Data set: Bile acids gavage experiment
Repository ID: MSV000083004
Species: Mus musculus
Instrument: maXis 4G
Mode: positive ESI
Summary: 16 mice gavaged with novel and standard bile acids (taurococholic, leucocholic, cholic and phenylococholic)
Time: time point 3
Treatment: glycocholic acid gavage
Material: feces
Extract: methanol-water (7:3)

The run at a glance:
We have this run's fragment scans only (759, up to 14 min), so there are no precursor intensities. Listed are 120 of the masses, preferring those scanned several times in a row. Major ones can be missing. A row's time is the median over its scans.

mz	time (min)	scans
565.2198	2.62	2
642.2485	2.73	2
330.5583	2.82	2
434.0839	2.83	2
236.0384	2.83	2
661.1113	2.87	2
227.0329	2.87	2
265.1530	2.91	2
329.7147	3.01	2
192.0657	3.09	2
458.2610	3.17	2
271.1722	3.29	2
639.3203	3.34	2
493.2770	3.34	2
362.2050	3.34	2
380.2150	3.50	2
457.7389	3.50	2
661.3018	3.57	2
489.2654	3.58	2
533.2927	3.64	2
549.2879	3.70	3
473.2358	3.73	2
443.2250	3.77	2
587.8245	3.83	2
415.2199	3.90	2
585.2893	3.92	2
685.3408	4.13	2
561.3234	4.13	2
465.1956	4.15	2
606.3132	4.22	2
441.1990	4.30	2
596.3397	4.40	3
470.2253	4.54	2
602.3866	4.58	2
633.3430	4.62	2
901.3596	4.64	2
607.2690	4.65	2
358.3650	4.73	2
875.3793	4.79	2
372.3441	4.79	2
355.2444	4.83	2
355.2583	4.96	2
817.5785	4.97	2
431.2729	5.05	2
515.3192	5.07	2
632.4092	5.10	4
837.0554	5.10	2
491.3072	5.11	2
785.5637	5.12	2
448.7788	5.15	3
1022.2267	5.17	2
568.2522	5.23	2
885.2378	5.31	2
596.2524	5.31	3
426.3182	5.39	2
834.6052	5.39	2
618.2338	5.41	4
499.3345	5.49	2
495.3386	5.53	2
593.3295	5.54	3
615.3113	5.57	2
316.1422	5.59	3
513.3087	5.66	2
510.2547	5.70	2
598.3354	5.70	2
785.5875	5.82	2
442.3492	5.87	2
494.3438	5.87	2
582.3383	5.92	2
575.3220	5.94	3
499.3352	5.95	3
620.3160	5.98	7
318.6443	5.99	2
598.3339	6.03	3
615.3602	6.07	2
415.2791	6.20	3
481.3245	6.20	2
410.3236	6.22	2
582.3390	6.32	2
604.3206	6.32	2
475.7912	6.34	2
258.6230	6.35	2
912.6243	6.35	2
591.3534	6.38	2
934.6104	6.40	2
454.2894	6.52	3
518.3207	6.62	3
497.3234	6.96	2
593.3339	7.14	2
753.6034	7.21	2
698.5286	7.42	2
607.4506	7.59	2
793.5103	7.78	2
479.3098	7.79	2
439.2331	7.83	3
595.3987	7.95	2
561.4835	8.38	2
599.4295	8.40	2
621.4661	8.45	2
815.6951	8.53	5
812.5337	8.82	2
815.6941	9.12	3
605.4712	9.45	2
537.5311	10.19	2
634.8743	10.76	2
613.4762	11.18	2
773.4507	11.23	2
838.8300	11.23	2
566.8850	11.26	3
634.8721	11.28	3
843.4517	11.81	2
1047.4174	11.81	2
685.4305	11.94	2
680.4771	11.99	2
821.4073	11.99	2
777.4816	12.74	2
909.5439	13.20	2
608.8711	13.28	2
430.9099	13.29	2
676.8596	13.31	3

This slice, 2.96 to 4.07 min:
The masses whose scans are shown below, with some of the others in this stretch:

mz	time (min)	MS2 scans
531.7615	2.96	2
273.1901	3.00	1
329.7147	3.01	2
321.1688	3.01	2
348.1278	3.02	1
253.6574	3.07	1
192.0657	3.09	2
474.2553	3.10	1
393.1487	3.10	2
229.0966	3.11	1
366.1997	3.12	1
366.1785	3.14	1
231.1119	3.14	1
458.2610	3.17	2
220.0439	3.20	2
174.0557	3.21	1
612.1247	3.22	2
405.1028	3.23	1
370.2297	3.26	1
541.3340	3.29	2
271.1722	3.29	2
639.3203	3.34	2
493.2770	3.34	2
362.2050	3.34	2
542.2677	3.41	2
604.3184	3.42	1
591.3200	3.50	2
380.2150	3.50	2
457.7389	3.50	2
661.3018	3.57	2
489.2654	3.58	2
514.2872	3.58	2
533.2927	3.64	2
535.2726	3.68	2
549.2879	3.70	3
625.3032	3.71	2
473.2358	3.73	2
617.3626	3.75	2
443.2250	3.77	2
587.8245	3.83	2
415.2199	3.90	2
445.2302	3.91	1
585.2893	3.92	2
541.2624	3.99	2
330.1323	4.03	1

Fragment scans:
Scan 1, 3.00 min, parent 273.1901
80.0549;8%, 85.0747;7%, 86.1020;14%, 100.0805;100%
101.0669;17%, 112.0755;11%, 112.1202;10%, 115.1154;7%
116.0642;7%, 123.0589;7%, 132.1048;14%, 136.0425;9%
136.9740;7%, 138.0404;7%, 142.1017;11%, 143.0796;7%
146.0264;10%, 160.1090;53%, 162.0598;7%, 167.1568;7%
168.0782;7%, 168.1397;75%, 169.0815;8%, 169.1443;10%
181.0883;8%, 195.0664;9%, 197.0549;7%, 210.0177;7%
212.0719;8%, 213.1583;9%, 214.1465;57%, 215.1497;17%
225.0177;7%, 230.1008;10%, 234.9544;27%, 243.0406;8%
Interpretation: Not annotated.

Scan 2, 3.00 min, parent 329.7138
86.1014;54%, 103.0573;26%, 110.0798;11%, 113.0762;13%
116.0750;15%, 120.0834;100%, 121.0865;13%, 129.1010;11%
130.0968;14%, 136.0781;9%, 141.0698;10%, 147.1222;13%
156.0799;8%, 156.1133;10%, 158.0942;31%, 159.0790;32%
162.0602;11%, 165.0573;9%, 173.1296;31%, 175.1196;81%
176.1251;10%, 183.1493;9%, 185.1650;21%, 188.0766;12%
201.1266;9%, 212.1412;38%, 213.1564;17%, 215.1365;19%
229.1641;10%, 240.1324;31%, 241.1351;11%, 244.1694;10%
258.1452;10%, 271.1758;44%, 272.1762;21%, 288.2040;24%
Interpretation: Unassigned.

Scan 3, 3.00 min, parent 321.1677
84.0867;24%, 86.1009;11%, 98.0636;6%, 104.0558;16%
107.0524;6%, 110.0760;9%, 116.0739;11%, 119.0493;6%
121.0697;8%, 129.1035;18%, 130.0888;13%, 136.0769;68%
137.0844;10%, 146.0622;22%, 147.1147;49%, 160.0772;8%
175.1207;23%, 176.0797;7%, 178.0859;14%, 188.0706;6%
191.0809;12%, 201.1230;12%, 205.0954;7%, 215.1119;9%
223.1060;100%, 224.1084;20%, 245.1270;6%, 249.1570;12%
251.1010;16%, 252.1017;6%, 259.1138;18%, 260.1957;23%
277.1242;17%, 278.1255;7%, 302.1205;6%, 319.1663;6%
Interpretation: Fragments with one fitting formula: 136.0769 C8H10NO+, 129.1035 C6H13N2O+. Possible markers: 136.0769 (tyrosine immonium).

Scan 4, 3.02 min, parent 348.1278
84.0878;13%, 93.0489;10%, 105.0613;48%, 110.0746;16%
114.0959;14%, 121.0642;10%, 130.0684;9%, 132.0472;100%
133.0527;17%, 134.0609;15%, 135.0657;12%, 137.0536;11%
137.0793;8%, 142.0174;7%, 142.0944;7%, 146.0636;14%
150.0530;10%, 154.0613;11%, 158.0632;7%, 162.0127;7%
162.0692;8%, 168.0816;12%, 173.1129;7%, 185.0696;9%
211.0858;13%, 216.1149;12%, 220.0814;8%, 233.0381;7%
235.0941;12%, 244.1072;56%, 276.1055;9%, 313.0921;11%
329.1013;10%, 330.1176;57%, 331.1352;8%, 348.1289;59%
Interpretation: Best ion formula, uncertain: C15H18N5O5+. This ion alone may not settle the call. Confidence 0.62.
Fragment ions: 348.1289 = C15H18N5O5+ (precursor); 330.1176 = C15H16N5O4+ (H2O lost); 313.0921 = C15H13N4O4+ (H2O + NH3 lost); 244.1072 = C13H14N3O2+; 168.0816 = C12H10N+; 154.0613 = C6H8N3O2+; 134.0609 = C8H8NO+; 121.0642 = C8H9O+

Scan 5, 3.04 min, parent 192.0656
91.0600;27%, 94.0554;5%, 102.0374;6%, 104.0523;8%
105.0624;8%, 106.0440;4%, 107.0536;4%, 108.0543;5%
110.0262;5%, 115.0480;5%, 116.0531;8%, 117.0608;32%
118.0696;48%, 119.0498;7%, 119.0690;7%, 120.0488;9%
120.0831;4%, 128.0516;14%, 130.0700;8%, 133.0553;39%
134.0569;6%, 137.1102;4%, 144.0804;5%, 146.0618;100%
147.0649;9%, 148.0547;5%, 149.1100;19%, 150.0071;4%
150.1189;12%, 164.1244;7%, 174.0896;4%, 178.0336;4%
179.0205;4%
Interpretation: Ion formula C10H10NO3+; adduct and structure open. Some main peaks are unassigned, so the spectrum may be mixed.

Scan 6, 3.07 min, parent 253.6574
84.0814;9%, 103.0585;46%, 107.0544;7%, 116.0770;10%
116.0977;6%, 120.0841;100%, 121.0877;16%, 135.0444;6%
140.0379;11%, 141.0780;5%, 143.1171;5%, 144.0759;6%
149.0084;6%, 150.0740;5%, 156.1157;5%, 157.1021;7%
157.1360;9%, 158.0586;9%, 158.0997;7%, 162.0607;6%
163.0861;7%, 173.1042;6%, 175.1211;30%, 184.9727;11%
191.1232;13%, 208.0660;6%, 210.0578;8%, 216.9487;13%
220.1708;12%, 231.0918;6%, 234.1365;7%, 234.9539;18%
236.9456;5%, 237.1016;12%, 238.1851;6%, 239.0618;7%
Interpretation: No confident match or formula.

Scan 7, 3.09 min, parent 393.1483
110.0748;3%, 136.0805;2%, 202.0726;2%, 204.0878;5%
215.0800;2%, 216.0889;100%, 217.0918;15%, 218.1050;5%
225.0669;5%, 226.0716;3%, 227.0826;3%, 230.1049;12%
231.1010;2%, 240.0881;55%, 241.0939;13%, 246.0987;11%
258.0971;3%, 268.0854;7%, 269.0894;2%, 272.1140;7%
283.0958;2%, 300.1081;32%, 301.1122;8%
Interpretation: [M+H]+ of C16H20N6O6; best candidate, uncertain: COC(=O)NC(C(=O)OC)C(O)Cc1c(C)nc2n(C)c3nc[nH]c3c(=O)n12. Confidence 0.64. Likely class: Carboxylic acids and derivatives.
Fragment ions: 300.1081 = C14H14N5O3+ (C2H7NO3 lost); 230.1049 = C11H12N5O+; 225.0669 = C13H9N2O2+; 218.1050 = C10H12N5O+; 216.0889 = C10H10N5O+
Candidates for C16H20N6O6 [M+H]+, with the chance of each: COC(=O)NC(C(=O)OC)C(O)Cc1c(C)nc2n(C)c3nc[nH]c3c(=O)n12 64%; COC(=O)NC(CC(O)c1c(C)nc2n(C)c3nc[nH]c3c(=O)n12)C(=O)OC (in silico) 3%; not listed 33%

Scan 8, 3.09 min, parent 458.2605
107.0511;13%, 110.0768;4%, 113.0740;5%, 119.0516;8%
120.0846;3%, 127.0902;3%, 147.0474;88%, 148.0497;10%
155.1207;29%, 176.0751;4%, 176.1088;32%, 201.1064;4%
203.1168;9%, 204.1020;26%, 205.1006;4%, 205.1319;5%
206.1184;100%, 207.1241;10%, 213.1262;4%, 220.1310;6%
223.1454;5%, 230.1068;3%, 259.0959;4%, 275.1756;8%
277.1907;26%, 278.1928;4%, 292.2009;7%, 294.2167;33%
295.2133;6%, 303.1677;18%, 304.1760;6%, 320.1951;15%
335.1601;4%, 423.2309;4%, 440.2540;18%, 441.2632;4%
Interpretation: Ion C25H36N3O5+, likely [M+H]+ of C25H35N3O5; structure open. A better scan would help confirm this. Confidence 0.87.
Fragment ions: 440.2540 = C25H34N3O4+ (H2O lost); 335.1601 = C17H23N2O5+; 320.1951 = C17H26N3O3+; 294.2167 = C16H28N3O2+; 292.2009 = C16H26N3O2+; 277.1907 = C16H25N2O2+; 275.1756 = C16H23N2O2+; 223.1454 = C12H19N2O2+; 206.1184 = C12H16NO2+; 205.1006 = C16H13+; 204.1020 = C12H14NO2+; 203.1168 = C12H15N2O+; 176.1088 = C11H14NO+

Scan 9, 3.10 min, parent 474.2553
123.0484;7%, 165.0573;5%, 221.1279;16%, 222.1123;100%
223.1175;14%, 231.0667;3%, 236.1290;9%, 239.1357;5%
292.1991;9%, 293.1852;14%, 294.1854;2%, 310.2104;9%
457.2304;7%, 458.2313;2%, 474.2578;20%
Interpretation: Likely Di-dihydrocaffeoyl spermidine, O=C(CCc1ccc(O)c(O)c1)NCCCCNCCCNC(=O)CCc1ccc(O)c(O)c1 (C25H35N3O6, [M+H]+). Confidence 0.76. Likely class: Phenols.
Fragment ions: 474.2578 = C25H36N3O6+ (precursor); 457.2304 = C25H33N2O6+ (NH3 lost); 293.1852 = C16H25N2O3+; 236.1290 = C13H18NO3+; 222.1123 = C12H16NO3+; 221.1279 = C12H17N2O2+
Candidates for C25H35N3O6 [M+H]+, with the chance of each: Di-dihydrocaffeoyl spermidine, O=C(CCc1ccc(O)c(O)c1)NCCCCNCCCNC(=O)CCc1ccc(O)c(O)c1 76%; NCCCCN(CCCNC(=O)CCc1ccc(O)c(O)c1)C(=O)CCc1ccc(O)c(O)c1 6%; NCCCNCCCCN(C(=O)CCc1ccc(O)c(O)c1)C(=O)CCc1ccc(O)c(O)c1 3%; NCCCN(CCCCNC(=O)CCc1ccc(O)c(O)c1)C(=O)CCc1ccc(O)c(O)c1 3%; not listed 12%

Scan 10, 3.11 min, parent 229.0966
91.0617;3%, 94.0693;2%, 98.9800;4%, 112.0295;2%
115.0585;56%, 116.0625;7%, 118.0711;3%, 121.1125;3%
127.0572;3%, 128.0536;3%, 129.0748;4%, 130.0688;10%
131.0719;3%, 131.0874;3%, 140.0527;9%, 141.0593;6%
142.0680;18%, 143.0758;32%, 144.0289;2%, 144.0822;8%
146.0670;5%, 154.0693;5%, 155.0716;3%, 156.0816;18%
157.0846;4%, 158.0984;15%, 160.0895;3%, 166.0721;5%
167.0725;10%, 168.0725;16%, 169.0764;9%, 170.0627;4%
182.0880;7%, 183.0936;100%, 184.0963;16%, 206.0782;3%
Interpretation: Ion formula C13H13N2O2+; adduct and structure open. A better scan would help confirm this. Some main peaks are unassigned, so the spectrum may be mixed.

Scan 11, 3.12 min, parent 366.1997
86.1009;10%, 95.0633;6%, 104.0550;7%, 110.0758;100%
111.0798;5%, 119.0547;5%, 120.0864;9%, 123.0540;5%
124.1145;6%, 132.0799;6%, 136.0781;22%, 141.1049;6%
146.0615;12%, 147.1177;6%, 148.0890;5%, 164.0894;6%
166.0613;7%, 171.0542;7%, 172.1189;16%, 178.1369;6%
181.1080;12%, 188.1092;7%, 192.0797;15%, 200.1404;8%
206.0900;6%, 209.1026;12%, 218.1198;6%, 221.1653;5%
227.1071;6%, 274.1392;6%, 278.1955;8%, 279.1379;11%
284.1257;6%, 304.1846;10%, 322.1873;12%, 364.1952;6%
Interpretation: Best ion formula, uncertain: C18H28N3O5+. The call may need more than this one scan. Some main peaks are unassigned, so the spectrum may be mixed.

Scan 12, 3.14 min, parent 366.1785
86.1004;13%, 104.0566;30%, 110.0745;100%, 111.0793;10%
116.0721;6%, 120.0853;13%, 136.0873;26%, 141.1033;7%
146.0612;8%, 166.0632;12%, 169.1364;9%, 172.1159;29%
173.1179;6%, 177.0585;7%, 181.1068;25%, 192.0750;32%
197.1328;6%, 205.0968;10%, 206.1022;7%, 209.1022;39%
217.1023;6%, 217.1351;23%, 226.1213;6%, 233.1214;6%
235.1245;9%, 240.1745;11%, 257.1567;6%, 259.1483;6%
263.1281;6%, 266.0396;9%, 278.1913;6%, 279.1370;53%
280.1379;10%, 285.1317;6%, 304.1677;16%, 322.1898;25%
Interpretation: Mass differences fit CO2 to 322.1898. Fragments with one fitting formula: 141.1033 C7H13N2O+, 116.0721 C5H10NO2+.

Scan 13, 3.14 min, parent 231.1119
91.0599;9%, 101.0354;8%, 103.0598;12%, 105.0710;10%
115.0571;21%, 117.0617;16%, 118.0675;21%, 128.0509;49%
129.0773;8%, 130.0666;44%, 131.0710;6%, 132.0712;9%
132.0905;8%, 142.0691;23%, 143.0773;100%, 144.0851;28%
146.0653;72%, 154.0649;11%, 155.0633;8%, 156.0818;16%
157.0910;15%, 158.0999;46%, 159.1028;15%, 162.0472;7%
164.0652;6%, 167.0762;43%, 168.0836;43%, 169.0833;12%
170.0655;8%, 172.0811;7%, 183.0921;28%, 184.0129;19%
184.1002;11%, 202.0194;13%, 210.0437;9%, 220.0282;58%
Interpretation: Ion C13H15N2O2+, likely [M+H]+ of C13H14N2O2; structure open. Some main peaks are unassigned, so the spectrum may be mixed.

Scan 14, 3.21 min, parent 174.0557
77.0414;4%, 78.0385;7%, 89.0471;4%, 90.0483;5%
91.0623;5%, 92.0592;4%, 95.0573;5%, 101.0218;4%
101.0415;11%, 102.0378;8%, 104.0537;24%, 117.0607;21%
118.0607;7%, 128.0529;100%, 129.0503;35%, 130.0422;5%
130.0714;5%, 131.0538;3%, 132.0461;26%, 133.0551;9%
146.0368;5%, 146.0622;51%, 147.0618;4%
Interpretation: Mass differences fit CO to 146.0622, C2H2O to 132.0461, CH2O2 to 128.0529.

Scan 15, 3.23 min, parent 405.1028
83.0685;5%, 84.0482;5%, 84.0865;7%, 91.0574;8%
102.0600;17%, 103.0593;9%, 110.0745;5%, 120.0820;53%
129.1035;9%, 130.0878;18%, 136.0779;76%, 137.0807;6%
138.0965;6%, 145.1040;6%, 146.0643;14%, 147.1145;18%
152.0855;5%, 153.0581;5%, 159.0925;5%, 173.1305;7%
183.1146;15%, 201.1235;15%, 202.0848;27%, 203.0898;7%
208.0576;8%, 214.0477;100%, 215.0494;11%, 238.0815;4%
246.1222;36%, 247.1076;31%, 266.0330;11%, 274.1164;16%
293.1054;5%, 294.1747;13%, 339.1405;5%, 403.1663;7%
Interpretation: Fragments with one fitting formula: 130.0878 C6H12NO2+, 129.1035 C6H13N2O+, 120.0820 C8H10N+. Possible markers: 120.0820 (phenylalanine immonium).

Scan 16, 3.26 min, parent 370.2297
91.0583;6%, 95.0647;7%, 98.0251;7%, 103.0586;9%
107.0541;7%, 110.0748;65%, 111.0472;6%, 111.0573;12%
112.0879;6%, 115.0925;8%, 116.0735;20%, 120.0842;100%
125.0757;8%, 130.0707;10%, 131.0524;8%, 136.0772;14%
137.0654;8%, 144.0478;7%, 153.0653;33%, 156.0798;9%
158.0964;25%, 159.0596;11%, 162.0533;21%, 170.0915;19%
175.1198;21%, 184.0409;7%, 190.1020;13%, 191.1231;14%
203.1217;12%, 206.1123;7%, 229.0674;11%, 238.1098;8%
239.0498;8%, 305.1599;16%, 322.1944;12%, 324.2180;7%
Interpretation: Best ion formula, uncertain: C18H32N3O5+. A better scan would help confirm this. Some main peaks are unassigned, so the spectrum may be mixed.

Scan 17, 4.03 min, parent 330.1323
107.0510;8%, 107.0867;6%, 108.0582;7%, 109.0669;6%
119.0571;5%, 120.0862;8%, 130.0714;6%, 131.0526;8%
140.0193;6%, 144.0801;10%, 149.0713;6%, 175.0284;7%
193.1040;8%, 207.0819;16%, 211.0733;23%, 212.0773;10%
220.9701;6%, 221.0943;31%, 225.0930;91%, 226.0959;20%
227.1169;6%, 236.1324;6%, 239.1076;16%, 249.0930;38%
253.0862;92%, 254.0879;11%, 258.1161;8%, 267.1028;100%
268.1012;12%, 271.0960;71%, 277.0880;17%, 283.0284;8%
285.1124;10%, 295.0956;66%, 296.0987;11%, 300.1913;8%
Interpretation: Best ion formula, uncertain: C18H20NO5+. Confidence 0.80.
Fragment ions: 295.0956 = C18H15O4+ (H2O + NH3 lost); 285.1124 = C17H17O4+ (CH3NO lost); 277.0880 = C18H13O3+ (2 H2O + NH3 lost); 271.0960 = C16H15O4+ (C2H5NO lost); 267.1028 = C17H15O3+ (CH5NO2 lost); 253.0862 = C16H13O3+ (C2H7NO2 lost); 249.0930 = C17H13O2+; 239.1076 = C16H15O2+ (C2H5NO3 lost); 225.0930 = C15H13O2+; 207.0819 = C15H11O+; 144.0801 = C10H10N+; 107.0867 = C8H11+

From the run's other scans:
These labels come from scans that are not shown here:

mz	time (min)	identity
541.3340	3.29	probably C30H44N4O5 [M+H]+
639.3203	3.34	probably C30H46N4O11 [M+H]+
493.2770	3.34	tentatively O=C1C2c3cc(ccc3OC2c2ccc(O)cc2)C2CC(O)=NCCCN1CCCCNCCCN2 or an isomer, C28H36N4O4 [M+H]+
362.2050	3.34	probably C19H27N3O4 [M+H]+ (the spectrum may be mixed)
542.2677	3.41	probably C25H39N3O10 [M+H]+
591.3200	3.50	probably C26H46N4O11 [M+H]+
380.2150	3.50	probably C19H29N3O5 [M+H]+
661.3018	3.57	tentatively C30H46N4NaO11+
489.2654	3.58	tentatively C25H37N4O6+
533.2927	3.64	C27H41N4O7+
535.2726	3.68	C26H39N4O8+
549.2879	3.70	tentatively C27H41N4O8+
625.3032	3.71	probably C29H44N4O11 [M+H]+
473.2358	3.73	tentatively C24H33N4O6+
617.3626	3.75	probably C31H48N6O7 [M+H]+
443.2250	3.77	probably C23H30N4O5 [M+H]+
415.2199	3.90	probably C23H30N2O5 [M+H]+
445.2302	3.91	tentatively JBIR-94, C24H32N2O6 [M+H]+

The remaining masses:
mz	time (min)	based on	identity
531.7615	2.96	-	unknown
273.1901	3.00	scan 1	unknown
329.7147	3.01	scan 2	unknown
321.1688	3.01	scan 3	unknown
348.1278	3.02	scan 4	tentatively C15H18N5O5+
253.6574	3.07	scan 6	unknown
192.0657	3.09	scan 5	probably C10H10NO3+ (the spectrum may be mixed)
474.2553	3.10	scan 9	likely Di-dihydrocaffeoyl spermidine, C25H35N3O6 [M+H]+
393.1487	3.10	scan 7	tentatively COC(=O)NC(C(=O)OC)C(O)Cc1c(C)nc2n(C)c3nc[nH]c3c(=O)n12, C16H20N6O6 [M+H]+
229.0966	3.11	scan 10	probably C13H13N2O2+ (the spectrum may be mixed)
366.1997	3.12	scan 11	tentatively C18H28N3O5+ (the spectrum may be mixed)
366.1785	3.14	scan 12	unknown
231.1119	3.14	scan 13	probably C13H14N2O2 [M+H]+ (the spectrum may be mixed)
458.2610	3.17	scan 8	probably C25H35N3O5 [M+H]+
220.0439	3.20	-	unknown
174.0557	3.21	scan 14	unknown
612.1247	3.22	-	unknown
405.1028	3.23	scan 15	unknown
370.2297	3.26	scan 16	tentatively C18H32N3O5+ (the spectrum may be mixed)
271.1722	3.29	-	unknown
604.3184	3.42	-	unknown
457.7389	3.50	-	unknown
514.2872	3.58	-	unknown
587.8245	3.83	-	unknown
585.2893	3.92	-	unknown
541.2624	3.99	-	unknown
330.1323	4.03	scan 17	tentatively C18H20NO5+